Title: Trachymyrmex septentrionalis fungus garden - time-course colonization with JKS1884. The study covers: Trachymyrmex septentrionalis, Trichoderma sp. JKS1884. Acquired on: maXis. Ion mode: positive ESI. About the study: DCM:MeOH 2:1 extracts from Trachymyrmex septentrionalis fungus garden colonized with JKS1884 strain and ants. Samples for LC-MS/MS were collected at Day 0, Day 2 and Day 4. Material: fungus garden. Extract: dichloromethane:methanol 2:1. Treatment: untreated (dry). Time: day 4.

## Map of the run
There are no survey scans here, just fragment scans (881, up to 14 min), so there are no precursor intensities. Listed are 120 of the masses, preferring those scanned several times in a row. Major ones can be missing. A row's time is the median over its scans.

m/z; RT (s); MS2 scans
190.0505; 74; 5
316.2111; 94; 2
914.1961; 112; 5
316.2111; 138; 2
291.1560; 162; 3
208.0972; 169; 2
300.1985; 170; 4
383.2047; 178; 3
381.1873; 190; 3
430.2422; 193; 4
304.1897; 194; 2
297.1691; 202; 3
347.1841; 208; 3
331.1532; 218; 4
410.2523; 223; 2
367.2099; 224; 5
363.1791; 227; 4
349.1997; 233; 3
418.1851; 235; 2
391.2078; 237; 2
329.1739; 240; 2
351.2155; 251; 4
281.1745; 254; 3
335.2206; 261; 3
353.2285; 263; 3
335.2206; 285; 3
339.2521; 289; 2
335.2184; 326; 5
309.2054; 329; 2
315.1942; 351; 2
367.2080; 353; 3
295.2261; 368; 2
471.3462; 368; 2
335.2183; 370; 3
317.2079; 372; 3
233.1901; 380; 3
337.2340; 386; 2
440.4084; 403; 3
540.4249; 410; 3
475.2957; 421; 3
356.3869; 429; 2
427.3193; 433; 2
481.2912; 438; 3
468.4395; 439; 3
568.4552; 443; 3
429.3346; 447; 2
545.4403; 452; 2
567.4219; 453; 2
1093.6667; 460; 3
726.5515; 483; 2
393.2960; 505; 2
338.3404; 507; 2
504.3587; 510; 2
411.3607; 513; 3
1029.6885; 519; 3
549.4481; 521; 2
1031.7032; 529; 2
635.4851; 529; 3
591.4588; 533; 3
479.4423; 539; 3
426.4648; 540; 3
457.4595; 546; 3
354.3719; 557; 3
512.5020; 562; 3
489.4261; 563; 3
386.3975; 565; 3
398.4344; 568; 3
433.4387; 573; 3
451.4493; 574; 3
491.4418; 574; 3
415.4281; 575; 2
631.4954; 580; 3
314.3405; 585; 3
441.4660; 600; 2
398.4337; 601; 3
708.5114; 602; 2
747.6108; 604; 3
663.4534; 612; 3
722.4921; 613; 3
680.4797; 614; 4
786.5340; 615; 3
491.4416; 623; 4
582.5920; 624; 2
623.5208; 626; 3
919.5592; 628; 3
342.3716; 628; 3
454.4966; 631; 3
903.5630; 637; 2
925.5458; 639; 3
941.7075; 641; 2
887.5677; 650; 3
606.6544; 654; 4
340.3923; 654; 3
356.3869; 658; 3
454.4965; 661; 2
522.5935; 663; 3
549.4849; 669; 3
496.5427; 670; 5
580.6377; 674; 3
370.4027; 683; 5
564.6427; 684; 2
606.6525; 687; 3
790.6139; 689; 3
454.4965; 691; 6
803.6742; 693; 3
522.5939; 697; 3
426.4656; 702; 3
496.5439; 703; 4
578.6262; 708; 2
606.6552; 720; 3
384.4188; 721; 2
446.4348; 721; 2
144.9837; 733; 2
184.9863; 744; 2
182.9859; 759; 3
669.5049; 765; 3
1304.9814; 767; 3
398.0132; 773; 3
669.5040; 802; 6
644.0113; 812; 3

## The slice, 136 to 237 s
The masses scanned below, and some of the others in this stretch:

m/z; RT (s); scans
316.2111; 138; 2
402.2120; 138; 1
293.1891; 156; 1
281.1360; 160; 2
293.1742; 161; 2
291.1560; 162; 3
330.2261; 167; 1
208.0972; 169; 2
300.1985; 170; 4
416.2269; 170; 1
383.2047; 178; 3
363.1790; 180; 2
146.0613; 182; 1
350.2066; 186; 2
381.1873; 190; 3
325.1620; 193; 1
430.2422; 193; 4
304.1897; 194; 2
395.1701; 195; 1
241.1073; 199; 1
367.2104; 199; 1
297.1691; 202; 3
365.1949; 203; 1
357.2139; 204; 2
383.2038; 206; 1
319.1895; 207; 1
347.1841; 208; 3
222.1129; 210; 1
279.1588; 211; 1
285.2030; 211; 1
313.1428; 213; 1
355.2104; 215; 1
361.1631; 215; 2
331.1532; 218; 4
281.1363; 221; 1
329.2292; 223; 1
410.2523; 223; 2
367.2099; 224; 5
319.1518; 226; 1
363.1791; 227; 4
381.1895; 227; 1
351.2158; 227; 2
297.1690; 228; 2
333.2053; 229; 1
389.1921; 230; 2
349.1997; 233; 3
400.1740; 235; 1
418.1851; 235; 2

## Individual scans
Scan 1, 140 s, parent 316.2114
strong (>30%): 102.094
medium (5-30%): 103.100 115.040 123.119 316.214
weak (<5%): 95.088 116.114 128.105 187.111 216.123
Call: Tentative composition C16H30NO5+. A better scan would help confirm this. Much of the strong signal is not assigned to this ion.

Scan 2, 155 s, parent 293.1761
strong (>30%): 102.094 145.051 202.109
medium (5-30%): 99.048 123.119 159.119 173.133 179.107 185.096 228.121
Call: Tentative composition C17H25O4+. A better scan would help confirm this. Much of the strong signal is not assigned to this ion.

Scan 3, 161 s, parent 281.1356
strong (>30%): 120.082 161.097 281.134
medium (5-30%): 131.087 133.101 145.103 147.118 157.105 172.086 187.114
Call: By mass alone: 131.087 C10H11+. No confident formula. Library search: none.

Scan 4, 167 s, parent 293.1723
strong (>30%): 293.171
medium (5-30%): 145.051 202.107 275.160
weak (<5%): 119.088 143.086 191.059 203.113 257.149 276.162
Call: No confident formula. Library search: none.

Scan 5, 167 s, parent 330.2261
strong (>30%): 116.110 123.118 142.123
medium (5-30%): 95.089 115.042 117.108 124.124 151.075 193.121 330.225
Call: Ion formula C17H32NO5+; adduct and structure open. A better scan would help confirm this.

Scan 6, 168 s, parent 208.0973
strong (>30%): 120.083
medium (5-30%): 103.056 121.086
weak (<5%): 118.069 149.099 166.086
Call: Tentative composition C11H14NO3+. A better scan would help confirm this. Much of the strong signal is not assigned to this ion.

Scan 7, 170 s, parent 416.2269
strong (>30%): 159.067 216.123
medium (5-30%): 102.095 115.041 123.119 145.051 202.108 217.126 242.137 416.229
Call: C20H34NO8+; most likely C20H33NO8 as [M+H]+. No structure assigned. Estimated probability 0.98.
Structure candidates for C20H33NO8 [M+H]+, most likely first: COC(=O)CCC(=O)OCCN1C(C)(C)CC(OC(=O)CCC(=O)O)CC1(C)C (in silico), p=0.17; none of these, p=0.83

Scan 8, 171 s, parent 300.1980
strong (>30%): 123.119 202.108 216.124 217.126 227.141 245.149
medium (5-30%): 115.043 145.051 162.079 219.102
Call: No confident formula. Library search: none.

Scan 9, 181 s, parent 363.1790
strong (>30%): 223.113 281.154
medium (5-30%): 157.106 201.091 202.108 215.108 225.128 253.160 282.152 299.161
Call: Fragment formulas: 281.154 C19H21O2+, 253.160 C18H21O+, 225.128 C16H17O+, 215.108 C14H15O2+, 201.091 C13H13O2+. C20H27O6+; most likely C20H26O6 as [M+H]+. No structure assigned.

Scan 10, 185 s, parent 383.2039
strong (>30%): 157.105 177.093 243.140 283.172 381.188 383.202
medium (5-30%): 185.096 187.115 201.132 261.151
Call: No confident formula. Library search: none.

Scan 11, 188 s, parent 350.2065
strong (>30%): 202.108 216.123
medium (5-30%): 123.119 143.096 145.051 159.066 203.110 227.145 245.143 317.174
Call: Tentative composition C18H28N3O4+. A better scan would help confirm this. Estimated probability 0.73.
Structure candidates for C18H27N3O4 [M+H]+, most likely first: Ala-Phe-Leu, CC(C)CC(NC(=O)C(Cc1ccccc1)NC(=O)C(C)N)C(=O)O, p=0.09; Ala-Phe-Ile, CCC(C)C(NC(=O)C(Cc1ccccc1)NC(=O)C(C)N)C(=O)O, p=0.05; none of these, p=0.86

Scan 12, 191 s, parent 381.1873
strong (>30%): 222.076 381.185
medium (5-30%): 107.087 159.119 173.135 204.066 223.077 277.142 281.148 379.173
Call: No confident formula. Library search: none.

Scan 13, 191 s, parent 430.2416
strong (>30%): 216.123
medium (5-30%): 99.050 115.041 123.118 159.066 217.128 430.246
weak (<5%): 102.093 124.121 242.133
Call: Fragments: 216.123 C10H18NO4+, 159.066 C7H11O4+, 123.118 C9H15+. [M+H]+ of C21H35NO8, probably COC(=O)CCC(=O)OCCN1C(C)(C)CC(OC(=O)CCC(=O)OC)CC1(C)C. Estimated probability 0.75.
Structure candidates for C21H35NO8 [M+H]+, most likely first: COC(=O)CCC(=O)OCCN1C(C)(C)CC(OC(=O)CCC(=O)OC)CC1(C)C, p=0.75; none of these, p=0.25

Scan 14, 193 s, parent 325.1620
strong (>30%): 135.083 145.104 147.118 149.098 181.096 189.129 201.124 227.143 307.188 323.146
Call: By mass alone: 147.118 C11H15+. No confident formula. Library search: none.

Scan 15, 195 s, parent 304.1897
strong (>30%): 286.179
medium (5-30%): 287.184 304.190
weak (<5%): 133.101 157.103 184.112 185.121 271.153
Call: Tentative composition C18H26NO3+. A better scan would help confirm this.

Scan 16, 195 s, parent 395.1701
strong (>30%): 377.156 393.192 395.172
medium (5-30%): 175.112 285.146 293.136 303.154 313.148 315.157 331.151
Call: Tentative composition C20H27O8+.

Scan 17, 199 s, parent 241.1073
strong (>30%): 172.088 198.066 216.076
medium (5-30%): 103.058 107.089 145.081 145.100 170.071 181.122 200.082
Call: Tentative composition C13H13N4O+. Estimated probability 0.53.

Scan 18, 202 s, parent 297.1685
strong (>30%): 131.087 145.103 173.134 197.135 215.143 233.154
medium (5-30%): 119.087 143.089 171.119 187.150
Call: Peaks explained: 233.154 C15H21O2+, 173.134 C13H17+. C16H25O5+; most likely C16H24O5 as [M+H]+. No structure assigned. Estimated probability 0.92.

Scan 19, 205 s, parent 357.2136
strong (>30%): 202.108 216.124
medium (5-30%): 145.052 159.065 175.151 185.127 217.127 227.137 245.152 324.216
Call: No confident formula. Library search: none.

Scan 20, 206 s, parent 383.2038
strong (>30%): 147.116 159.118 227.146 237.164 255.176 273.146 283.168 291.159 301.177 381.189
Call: Tentative composition C20H31O7+. This ion alone may not settle the call.

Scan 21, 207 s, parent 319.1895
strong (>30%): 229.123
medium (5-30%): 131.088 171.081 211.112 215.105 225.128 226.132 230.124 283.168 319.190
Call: Peaks explained: 229.123 C15H17O2+, 225.128 C16H17O+, 171.081 C12H11O+. Ion formula C19H27O4+; adduct and structure open. Estimated probability 0.97.

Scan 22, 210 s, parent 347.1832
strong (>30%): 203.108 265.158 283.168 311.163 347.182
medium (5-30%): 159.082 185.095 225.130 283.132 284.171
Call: Mass differences fit CH2O2 + H2O to 283.168. No confident formula. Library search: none.

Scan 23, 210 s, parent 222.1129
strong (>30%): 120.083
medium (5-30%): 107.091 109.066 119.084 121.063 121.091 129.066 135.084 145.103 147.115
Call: By mass alone: 145.103 C11H13+. No confident formula. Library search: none.

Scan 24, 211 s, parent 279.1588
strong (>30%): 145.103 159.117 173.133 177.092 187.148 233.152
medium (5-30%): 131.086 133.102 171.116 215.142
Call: Assigned ions: 173.133 C13H17+, 159.117 C12H15+, 145.103 C11H13+. C16H23O4+; most likely C16H22O4 as [M+H]+. No structure assigned. Estimated probability 0.92.

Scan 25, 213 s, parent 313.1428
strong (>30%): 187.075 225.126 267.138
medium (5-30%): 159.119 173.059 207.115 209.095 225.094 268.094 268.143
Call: Mass differences fit CH2O2 to 267.138. Tentative composition C19H21O4+. This ion alone may not settle the call.

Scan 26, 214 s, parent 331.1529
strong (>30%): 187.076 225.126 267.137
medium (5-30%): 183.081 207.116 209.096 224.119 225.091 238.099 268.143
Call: Ion formula C19H23O5+; adduct and structure open. A better scan would help confirm this.

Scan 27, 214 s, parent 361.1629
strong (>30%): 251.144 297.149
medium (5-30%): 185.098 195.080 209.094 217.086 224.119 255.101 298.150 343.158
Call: Mass differences fit CH2O2 + H2O to 297.149. C20H25O6+; most likely C20H24O6 as [M+H]+. No structure assigned. A better scan would help confirm this. Estimated probability 0.78.

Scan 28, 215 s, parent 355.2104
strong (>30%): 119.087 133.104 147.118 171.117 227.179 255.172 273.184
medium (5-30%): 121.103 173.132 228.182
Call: Tentative composition C19H31O6+. A better scan would help confirm this.

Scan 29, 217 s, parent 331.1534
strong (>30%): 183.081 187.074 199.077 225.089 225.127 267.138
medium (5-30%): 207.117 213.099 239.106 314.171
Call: Ion formula C19H23O5+; adduct and structure open. A better scan would help confirm this.

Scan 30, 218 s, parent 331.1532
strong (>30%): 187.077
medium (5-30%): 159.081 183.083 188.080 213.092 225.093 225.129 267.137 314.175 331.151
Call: C19H23O5+; most likely C19H22O5 as [M+H]+. No structure assigned. Estimated probability 0.88.

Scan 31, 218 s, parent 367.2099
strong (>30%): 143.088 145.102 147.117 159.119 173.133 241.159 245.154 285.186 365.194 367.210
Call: C20H31O6+; most likely C20H30O6 as [M+H]+. No structure assigned. Estimated probability 0.72.

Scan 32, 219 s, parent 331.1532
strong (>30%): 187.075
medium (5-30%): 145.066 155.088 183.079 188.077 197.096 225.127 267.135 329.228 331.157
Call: C19H23O5+; most likely C19H22O5 as [M+H]+. No structure assigned. A better scan would help confirm this. Estimated probability 0.76.

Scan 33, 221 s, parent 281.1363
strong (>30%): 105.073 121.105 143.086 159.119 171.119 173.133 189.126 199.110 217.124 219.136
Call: Ion formula C15H21O5+; adduct and structure open.

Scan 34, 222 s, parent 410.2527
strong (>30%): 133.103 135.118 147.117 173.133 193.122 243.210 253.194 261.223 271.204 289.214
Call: Tentative composition C22H36NO6+. Estimated probability 0.77.

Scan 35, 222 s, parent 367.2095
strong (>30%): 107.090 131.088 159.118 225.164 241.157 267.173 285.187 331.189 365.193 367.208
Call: Mass differences fit 2 H2O to 331.189. By mass alone: 159.118 C12H15+. No confident formula. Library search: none.

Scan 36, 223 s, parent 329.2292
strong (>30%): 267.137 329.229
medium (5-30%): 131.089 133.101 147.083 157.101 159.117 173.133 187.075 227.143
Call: No confident formula. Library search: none.

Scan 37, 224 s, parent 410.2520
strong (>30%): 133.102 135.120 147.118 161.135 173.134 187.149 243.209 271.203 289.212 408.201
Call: Assigned ions: 173.134 C13H17+, 147.118 C11H15+, 133.102 C10H13+. Tentative composition C22H36NO6+.

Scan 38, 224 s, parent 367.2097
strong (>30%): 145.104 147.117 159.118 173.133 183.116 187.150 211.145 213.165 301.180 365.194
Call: Mass differences fit C6H12O6 to 187.150. Fragments: 213.165 C16H21+, 173.133 C13H17+, 159.118 C12H15+. C20H31O6+; most likely C20H30O6 as [M+H]+. No structure assigned.

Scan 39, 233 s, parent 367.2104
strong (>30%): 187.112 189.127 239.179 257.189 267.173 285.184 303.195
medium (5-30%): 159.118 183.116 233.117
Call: Ion formula C20H31O6+; adduct and structure open. A better scan would help confirm this.

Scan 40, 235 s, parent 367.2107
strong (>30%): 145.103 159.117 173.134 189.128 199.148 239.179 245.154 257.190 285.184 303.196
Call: Mass differences fit CH2O2 + H2O to 303.196. Peaks explained: 303.196 C19H27O3+, 257.190 C18H25O+, 173.134 C13H17+, 159.117 C12H15+. C20H31O6+; most likely C20H30O6 as [M+H]+. No structure assigned. Estimated probability 0.94.

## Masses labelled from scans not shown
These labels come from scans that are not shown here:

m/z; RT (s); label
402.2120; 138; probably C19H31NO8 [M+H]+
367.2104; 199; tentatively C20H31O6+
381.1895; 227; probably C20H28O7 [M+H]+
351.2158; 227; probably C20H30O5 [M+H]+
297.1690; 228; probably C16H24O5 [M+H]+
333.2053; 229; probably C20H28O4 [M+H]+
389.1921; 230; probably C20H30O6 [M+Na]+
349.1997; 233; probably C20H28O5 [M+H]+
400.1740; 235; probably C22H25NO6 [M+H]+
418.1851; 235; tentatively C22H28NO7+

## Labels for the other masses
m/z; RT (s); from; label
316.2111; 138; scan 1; tentatively C16H30NO5+ (the spectrum may be mixed)
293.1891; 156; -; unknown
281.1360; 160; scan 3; unknown
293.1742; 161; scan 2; tentatively C17H25O4+ (the spectrum may be mixed)
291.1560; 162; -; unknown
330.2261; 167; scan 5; probably C17H32NO5+
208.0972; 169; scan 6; tentatively C11H14NO3+ (the spectrum may be mixed)
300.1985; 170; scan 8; unknown
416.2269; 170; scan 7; probably C20H33NO8 [M+H]+
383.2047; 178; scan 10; unknown
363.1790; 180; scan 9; probably C20H26O6 [M+H]+
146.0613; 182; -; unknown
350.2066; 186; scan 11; tentatively C18H28N3O4+
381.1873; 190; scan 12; unknown
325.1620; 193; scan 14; unknown
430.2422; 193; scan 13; likely COC(=O)CCC(=O)OCCN1C(C)(C)CC(OC(=O)CCC(=O)OC)CC1(C)C, C21H35NO8 [M+H]+, usually a lab contaminant
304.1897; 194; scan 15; tentatively C18H26NO3+
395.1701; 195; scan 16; tentatively C20H27O8+
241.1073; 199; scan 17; tentatively C13H13N4O+
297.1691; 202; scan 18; probably C16H24O5 [M+H]+
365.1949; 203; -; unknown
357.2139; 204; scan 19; unknown
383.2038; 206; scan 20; tentatively C20H31O7+
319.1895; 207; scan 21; C19H27O4+
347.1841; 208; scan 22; unknown
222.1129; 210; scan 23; unknown
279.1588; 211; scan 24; probably C16H22O4 [M+H]+
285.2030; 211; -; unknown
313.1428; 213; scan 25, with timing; probably [M+H-H2O]+ of the molecule that gives 331.1532 (C19H22O5)
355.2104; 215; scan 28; tentatively C19H31O6+
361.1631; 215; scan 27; probably C20H24O6 [M+H]+
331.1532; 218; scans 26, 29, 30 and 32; probably C19H22O5 [M+H]+
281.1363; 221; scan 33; probably C15H21O5+
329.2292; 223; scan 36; unknown
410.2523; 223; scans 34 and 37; tentatively C22H36NO6+
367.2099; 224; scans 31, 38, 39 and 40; probably C20H30O6 [M+H]+
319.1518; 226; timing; probably [M+Na]+ of the molecule that gives 297.1690 (C16H24O5)
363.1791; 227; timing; probably [M+H-H2O]+ of the molecule that gives 381.1895 (C20H28O7)

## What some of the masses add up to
- At 218 s, 2 masses probably come from one molecule, C19H22O5: 331.1532 [M+H]+ and 313.1428 [M+H-H2O]+.
- At 227 s, 2 masses probably come from one molecule, C20H28O7: 381.1895 [M+H]+ and 363.1791 [M+H-H2O]+.
- At 228 s, 2 masses probably come from one molecule, C16H24O5: 297.1690 [M+H]+ and 319.1518 [M+Na]+.